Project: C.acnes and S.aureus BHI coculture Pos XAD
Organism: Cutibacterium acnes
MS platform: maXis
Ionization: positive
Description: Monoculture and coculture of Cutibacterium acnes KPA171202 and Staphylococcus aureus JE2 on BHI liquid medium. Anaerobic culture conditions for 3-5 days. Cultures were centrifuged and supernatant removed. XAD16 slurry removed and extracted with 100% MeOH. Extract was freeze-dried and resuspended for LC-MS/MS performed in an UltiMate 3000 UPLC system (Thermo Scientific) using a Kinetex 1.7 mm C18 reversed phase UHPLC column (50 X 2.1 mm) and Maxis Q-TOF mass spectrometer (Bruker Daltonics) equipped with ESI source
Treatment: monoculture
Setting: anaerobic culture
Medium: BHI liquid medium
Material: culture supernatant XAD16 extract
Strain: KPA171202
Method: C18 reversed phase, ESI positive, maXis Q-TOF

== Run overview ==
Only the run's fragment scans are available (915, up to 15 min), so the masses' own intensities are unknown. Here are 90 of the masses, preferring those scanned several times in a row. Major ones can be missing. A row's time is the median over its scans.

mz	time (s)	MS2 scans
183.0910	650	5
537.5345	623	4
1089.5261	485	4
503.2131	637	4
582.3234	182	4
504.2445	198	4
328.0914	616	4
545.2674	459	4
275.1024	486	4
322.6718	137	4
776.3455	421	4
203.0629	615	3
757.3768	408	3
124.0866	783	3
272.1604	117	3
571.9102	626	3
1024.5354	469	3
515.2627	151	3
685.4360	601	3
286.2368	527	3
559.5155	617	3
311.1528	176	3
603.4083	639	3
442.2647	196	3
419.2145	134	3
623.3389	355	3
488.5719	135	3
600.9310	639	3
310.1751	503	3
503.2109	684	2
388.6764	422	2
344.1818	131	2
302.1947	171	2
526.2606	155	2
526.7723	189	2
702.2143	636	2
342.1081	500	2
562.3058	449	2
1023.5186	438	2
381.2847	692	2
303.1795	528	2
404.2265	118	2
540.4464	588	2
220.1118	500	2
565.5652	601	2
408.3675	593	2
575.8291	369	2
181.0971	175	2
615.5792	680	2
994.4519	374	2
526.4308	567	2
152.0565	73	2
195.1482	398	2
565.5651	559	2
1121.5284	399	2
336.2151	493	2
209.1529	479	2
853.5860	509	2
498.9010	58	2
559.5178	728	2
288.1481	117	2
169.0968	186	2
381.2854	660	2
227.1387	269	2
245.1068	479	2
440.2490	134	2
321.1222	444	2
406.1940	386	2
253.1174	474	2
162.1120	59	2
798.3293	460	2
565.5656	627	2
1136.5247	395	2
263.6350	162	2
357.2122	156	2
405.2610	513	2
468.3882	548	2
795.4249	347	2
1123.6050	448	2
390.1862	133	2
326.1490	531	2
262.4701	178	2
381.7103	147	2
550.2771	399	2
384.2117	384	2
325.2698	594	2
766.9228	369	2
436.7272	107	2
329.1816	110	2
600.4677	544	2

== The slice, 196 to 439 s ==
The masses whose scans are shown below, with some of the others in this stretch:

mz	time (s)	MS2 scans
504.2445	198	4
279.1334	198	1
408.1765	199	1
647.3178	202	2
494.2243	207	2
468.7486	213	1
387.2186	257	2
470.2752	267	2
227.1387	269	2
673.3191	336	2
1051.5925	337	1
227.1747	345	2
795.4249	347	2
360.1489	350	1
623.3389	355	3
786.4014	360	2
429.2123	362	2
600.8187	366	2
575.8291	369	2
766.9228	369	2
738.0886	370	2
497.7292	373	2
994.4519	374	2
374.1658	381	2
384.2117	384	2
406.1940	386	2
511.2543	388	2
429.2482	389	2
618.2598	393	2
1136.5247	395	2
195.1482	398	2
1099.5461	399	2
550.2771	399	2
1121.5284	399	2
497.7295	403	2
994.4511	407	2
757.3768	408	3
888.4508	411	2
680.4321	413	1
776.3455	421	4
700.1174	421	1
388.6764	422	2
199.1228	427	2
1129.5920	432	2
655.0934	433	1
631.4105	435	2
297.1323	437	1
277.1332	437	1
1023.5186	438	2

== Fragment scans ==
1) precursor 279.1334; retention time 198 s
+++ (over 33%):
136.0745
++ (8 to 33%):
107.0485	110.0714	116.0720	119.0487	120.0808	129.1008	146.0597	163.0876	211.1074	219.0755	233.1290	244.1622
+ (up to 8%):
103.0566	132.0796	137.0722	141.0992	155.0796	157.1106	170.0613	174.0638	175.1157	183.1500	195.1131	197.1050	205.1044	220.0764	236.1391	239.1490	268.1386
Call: Ion formula C14H19N2O4+; adduct and structure open. This scan alone may not settle the call.

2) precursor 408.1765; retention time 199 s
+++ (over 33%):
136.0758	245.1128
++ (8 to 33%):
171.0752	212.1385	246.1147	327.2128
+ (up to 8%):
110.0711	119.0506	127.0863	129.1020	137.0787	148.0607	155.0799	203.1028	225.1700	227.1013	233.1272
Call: Ion C19H26N3O7+, likely [M+H]+ of C19H25N3O7; structure open. Estimated probability 0.94.
Fragment ions: 110.0711 C5H8N3+; 127.0863 C6H11N2O+; 129.1020 C6H13N2O+; 136.0758 C8H10NO+; 148.0607 C5H10NO4+; 203.1028 C8H15N2O4+; 212.1385 C10H18N3O2+; 227.1013 C10H15N2O4+; 233.1272 C13H17N2O2+; 245.1128 C10H17N2O5+

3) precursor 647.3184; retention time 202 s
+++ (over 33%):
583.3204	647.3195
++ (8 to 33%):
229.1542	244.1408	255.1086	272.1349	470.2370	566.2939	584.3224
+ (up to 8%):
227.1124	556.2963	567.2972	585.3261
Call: Tentative composition C26H47N8O9S+. Estimated probability 0.87.
Fragment ions: 227.1124 C8H19O7+; 229.1542 C11H21N2O3+; 244.1408 C9H18N5O3+; 255.1086 C10H15N4O4+; 272.1349 C10H18N5O4+; 556.2963 C25H42N5O9+; 647.3195 C26H47N8O9S+ (precursor)

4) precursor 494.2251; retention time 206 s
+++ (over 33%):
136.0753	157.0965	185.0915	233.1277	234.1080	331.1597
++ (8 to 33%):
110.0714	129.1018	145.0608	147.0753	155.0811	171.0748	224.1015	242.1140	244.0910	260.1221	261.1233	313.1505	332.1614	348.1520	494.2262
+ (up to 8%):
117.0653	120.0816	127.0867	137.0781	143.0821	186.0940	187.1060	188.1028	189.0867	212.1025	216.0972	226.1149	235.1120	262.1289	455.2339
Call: Tentatively CC(NC(=O)CNC(=O)C(CO)NC(=O)C1CCCN1C(=O)C(N)Cc1ccc(O)cc1)C(=O)O or a related isomer (C22H31N5O8, [M+H]+). Estimated probability 0.69.
Fragment ions: 110.0714 C5H8N3+; 117.0653 C4H9N2O2+; 127.0867 C6H11N2O+; 129.1018 C6H13N2O+; 136.0753 C8H10NO+; 143.0821 C6H11N2O2+; 145.0608 C5H9N2O3+; 155.0811 C7H11N2O2+; 157.0965 C7H13N2O2+; 185.0915 C8H13N2O3+; 188.1028 C7H14N3O3+; 189.0867 C7H13N2O4+; 212.1025 C9H14N3O3+; 216.0972 C8H14N3O4+; 226.1149 C5H16N5O5+; 233.1277 C13H17N2O2+; 234.1080 C8H16N3O5+; 242.1140 C10H16N3O4+; 261.1233 C14H17N2O3+; 313.1505 C13H21N4O5+; 331.1597 C13H23N4O6+; 348.1520 C12H22N5O7+; 494.2262 C22H32N5O8+ (precursor)

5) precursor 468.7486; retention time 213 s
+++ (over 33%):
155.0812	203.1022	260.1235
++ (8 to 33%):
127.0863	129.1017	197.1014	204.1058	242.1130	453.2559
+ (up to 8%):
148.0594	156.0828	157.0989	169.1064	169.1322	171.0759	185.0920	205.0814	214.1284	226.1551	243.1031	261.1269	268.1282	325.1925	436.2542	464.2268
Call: Small ions: 171.0759 C7H11N2O3+, 155.0812 C7H11N2O2+, 127.0863 C6H11N2O+. No confident formula. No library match.

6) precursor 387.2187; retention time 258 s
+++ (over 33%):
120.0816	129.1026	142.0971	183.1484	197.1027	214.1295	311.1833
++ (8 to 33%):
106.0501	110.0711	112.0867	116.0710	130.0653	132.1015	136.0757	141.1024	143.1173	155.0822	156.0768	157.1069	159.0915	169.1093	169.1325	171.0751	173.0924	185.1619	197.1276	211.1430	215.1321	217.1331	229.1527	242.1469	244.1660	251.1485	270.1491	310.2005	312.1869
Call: Small ions: 159.0915 C10H11N2+, 142.0971 C6H12N3O+, 141.1024 C7H13N2O+, 136.0757 C8H10NO+, 132.1015 C6H14NO2+, 130.0653 C9H8N+, 129.1026 C6H13N2O+, 116.0710 C5H10NO2+, 112.0867 C5H10N3+, 110.0711 C5H8N3+, 106.0501 C3H8NO3+. No confident formula. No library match.

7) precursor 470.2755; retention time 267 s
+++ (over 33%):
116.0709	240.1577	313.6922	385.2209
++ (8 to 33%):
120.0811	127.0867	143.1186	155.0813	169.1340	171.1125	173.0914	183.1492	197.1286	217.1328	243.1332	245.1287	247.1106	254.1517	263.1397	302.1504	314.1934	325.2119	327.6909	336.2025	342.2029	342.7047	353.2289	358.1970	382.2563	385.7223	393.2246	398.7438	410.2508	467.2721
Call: Small ions: 173.0914 C7H13N2O3+, 171.1125 C8H15N2O2+, 169.1340 C9H17N2O+, 155.0813 C7H11N2O2+, 127.0867 C6H11N2O+, 120.0811 C8H10N+, 116.0709 C5H10NO2+. No confident formula. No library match.

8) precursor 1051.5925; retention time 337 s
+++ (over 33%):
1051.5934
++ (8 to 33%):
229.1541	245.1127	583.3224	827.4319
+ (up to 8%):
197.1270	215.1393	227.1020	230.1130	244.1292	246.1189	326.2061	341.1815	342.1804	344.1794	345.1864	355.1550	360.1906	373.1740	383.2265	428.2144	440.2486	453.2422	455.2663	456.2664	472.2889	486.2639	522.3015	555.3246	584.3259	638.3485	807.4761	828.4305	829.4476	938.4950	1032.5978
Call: No confident formula. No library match.

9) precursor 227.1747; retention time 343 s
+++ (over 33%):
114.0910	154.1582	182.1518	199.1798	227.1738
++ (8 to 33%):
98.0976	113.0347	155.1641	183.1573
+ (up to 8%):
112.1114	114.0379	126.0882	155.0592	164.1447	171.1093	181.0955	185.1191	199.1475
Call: Tentative composition C12H23N2O2+. The call may need more than this one scan. Estimated probability 0.84.
Fragment ions: 112.1114 C7H14N+; 113.0347 C4H5N2O2+; 114.0910 C6H12NO+; 154.1582 C10H20N+; 199.1798 C11H23N2O+; 227.1738 C12H23N2O2+ (precursor)

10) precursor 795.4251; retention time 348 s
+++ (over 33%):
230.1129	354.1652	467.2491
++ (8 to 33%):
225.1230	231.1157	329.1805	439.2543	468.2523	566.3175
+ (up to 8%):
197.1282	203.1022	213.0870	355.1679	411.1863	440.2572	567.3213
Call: Ion C36H59N8O12+, likely [M+H]+ of C36H58N8O12; structure open. Estimated probability 0.79.
Fragment ions: 197.1282 C10H17N2O2+; 203.1022 C8H15N2O4+; 213.0870 C9H13N2O4+; 225.1230 C11H17N2O3+; 230.1129 C9H16N3O4+; 354.1652 C16H24N3O6+
Chance of each structure for C36H58N8O12 [M+H]+: CCC(C)C(NC(=O)C(CCC(=O)O)NC(=O)C(CC(C)C)NC(=O)C1CCC(=O)N1)C(=O)NC(C(=O)N1CCCC1C(=O)NC(CC(N)=O)C(=O)O)C(C)C (in silico), p=0.08; CCC(C)C(NC(=O)C1CCC(=O)N1)C(=O)NC(CCC(=O)O)C(=O)NC(C(=O)NC(C(=O)N1CCCC1C(=O)NC(CC(N)=O)C(=O)O)C(C)C)C(C)CC (in silico), p=0.03; not listed, p=0.89

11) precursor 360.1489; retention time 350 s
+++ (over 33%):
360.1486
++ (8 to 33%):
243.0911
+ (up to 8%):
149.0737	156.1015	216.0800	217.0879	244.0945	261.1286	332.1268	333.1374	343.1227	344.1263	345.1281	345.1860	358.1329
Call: Ion C25H18N3+, likely [M+H]+ of C25H17N3; structure open. Estimated probability 0.99.
Fragment ions: 216.0800 C16H10N+; 243.0911 C17H11N2+; 333.1374 C24H17N2+; 343.1227 C25H15N2+; 360.1486 C25H18N3+ (precursor)
Chance of each structure for C25H17N3 [M+H]+: Turbomycin A, C1=Nc2ccccc2C1=C(c1c[nH]c2ccccc12)c1c[nH]c2ccccc12, p=0.25; 2,3-bis(1H-indol-3-yl)quinoline, c1ccc2nc(-c3c[nH]c4ccccc34)c(-c3c[nH]c4ccccc34)cc2c1, p=0.05; 2-[bis(1H-indol-2-yl)methylidene]indole, C1=c2ccccc2=NC1=C(c1cc2ccccc2[nH]1)c1cc2ccccc2[nH]1, p=0.04; not listed, p=0.66

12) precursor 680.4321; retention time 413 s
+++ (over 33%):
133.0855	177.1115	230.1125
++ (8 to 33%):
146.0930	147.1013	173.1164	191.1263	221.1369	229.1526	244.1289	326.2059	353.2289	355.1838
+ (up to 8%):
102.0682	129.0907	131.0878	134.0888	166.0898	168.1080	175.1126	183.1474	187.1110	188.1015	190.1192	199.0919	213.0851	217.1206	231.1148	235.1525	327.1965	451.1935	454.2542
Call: Small ions: 147.1013 C7H15O3+, 133.0855 C6H13O3+, 129.0907 C7H13O2+. No confident formula. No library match.

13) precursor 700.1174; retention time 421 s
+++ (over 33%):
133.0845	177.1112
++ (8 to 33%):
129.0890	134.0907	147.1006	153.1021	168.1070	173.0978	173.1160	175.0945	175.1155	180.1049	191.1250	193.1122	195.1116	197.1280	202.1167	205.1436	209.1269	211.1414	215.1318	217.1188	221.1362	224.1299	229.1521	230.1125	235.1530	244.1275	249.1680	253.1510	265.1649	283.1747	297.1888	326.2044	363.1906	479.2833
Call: Small ions: 153.1021 C8H13N2O+. Tentative formulas, best first: C36H20F2N7O5S+ 0.19. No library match.

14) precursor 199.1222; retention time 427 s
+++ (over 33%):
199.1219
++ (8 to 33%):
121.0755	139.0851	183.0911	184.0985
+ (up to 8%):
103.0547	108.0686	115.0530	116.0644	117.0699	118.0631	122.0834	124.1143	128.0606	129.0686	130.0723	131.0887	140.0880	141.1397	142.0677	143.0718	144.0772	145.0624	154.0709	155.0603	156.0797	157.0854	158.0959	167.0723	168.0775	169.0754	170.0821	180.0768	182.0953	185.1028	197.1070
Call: Ion C13H15N2+, likely [M+H]+ of C13H14N2; structure open. Estimated probability 0.94.
Fragment ions: 103.0547 C8H7+; 108.0686 C6H8N2+•; 117.0699 C9H9+; 121.0755 C7H9N2+; 143.0718 C10H9N+•; 155.0603 C10H7N2+; 156.0797 C11H10N+; 158.0959 C11H12N+; 167.0723 C12H9N+•; 182.0953 C13H12N+; 183.0911 C12H11N2+; 184.0985 C12H12N2+•; 199.1219 C13H15N2+ (precursor)
Chance of each structure for C13H14N2 [M+H]+: 3-benzyl-2,5-dimethylpyrazine, Cc1cnc(C)c(Cc2ccccc2)n1, p=0.15; 2-benzyl-3,5-dimethylpyrazine, Cc1cnc(Cc2ccccc2)c(C)n1, p=0.07; 5-benzyl-2,3-dimethylpyrazine, Cc1ncc(Cc2ccccc2)nc1C, p=0.07; not listed, p=0.71

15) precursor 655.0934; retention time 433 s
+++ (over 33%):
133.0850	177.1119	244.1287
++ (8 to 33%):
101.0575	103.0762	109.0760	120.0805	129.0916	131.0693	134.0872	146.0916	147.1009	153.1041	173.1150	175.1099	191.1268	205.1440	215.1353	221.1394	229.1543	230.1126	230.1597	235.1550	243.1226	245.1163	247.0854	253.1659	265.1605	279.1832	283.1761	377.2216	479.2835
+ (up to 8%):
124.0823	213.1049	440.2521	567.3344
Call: Small ions: 146.0916 C5H12N3O2+, 129.0916 C7H13O2+, 120.0805 C8H10N+, 109.0760 C6H9N2+. No confident formula. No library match.

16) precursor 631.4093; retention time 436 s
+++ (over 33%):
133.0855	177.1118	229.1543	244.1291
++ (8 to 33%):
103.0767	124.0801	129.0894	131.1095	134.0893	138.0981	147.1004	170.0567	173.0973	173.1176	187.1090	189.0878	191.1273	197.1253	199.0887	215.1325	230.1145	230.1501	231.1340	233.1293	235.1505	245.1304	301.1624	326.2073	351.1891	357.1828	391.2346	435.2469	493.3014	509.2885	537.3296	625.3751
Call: Small ions: 173.1176 C9H17O3+, 133.0855 C6H13O3+. No confident formula. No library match.

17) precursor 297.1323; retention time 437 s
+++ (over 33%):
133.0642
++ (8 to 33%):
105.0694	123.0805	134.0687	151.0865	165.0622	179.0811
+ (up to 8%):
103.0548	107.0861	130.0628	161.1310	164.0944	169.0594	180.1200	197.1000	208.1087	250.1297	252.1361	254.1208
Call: Tentative composition C15H21O6+. Estimated probability 0.81.
Fragment ions: 103.0548 C8H7+; 105.0694 C8H9+; 107.0861 C8H11+; 123.0805 C8H11O+; 133.0642 C9H9O+

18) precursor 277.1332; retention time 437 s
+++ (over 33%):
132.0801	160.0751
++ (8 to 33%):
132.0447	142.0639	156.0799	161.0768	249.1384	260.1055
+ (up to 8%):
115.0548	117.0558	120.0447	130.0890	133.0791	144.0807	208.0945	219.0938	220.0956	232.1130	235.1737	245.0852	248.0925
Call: Ion formula C18H17N2O+; adduct and structure open. Estimated probability 0.93.
Fragment ions: 115.0548 C9H7+; 120.0447 C7H6NO+; 132.0447 C8H6NO+; 132.0801 C9H10N+; 144.0807 C10H10N+; 156.0799 C11H10N+; 160.0751 C10H10NO+; 249.1384 C17H17N2+; 260.1055 C18H14NO+

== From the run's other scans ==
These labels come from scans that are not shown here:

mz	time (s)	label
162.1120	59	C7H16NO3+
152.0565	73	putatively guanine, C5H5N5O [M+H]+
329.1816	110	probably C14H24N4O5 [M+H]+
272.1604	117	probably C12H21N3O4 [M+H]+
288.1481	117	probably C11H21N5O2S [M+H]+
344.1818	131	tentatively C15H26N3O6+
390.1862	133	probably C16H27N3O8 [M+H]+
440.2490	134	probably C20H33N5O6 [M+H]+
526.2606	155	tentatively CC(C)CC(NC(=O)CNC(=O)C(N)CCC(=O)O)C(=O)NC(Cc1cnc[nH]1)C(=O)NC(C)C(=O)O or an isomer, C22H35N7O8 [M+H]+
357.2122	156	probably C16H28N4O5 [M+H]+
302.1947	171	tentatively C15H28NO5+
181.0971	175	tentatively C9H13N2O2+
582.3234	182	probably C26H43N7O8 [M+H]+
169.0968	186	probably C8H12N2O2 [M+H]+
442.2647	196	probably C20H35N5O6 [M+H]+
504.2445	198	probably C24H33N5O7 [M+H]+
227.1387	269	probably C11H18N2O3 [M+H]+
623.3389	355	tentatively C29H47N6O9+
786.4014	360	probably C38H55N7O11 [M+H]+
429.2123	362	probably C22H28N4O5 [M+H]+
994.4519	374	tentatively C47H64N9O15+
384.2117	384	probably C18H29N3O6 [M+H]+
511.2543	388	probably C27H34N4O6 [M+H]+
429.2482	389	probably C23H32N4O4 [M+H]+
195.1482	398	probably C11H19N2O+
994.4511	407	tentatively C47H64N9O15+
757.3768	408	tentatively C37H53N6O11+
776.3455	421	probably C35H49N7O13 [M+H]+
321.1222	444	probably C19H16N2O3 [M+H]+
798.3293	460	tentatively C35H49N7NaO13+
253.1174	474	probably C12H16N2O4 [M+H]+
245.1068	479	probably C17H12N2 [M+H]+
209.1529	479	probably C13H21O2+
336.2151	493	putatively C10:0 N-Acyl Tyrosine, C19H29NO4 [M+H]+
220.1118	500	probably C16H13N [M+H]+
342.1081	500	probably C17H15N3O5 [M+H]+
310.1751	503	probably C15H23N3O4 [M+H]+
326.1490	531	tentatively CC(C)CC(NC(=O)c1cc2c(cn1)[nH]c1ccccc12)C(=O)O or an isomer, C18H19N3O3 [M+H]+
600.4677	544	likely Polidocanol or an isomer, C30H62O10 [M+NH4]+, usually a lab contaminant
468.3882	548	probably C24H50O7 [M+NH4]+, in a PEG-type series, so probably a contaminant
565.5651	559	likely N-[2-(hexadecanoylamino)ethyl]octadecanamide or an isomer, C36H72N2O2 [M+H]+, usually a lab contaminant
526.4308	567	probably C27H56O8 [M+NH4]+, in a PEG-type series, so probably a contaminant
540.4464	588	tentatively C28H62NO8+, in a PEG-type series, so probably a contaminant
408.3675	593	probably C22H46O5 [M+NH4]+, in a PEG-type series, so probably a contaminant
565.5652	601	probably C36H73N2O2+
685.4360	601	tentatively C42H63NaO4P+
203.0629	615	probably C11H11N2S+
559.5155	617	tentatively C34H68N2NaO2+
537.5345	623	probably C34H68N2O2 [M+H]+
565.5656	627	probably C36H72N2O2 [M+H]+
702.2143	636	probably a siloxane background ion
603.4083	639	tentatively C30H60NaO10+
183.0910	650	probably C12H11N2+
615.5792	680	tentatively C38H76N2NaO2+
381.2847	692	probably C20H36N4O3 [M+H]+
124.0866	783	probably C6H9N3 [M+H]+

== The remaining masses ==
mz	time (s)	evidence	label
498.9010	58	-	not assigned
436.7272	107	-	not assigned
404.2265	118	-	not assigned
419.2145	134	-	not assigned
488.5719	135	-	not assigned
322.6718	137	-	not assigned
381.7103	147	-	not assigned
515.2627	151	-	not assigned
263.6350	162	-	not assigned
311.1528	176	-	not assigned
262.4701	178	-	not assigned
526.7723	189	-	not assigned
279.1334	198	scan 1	probably C14H19N2O4+
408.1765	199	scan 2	probably C19H25N3O7 [M+H]+
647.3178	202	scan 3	tentatively C26H47N8O9S+
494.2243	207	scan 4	tentatively CC(NC(=O)CNC(=O)C(CO)NC(=O)C1CCCN1C(=O)C(N)Cc1ccc(O)cc1)C(=O)O or an isomer, C22H31N5O8 [M+H]+
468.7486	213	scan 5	not assigned
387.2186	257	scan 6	not assigned
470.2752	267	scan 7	not assigned
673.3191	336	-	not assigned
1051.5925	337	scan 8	not assigned
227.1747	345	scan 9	tentatively C12H23N2O2+
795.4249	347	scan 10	probably C36H58N8O12 [M+H]+
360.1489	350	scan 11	probably C25H17N3 [M+H]+
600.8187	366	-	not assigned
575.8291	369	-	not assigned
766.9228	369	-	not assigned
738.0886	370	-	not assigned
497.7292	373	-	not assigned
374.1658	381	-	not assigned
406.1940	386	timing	probably [M+Na]+ of the molecule that gives 384.2117 (C18H29N3O6)
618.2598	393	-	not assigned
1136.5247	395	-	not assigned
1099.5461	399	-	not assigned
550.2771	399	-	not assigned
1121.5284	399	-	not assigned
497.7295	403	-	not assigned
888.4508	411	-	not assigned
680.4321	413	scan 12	not assigned
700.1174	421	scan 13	not assigned
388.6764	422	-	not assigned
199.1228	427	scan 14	probably C13H14N2 [M+H]+
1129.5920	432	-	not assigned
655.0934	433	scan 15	not assigned
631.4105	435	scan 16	not assigned
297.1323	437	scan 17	tentatively C15H21O6+
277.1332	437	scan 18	C18H17N2O+
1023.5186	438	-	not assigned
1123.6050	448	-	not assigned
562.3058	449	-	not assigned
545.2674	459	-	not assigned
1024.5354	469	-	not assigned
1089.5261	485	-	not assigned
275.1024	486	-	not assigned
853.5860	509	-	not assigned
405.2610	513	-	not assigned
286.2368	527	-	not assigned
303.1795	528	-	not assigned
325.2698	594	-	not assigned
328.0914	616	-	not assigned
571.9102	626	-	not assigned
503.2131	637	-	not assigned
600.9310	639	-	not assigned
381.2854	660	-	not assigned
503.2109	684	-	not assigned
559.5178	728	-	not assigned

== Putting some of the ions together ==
- At 384 s, 2 masses probably come from one molecule, C18H29N3O6: 384.2117 [M+H]+ and 406.1940 [M+Na]+.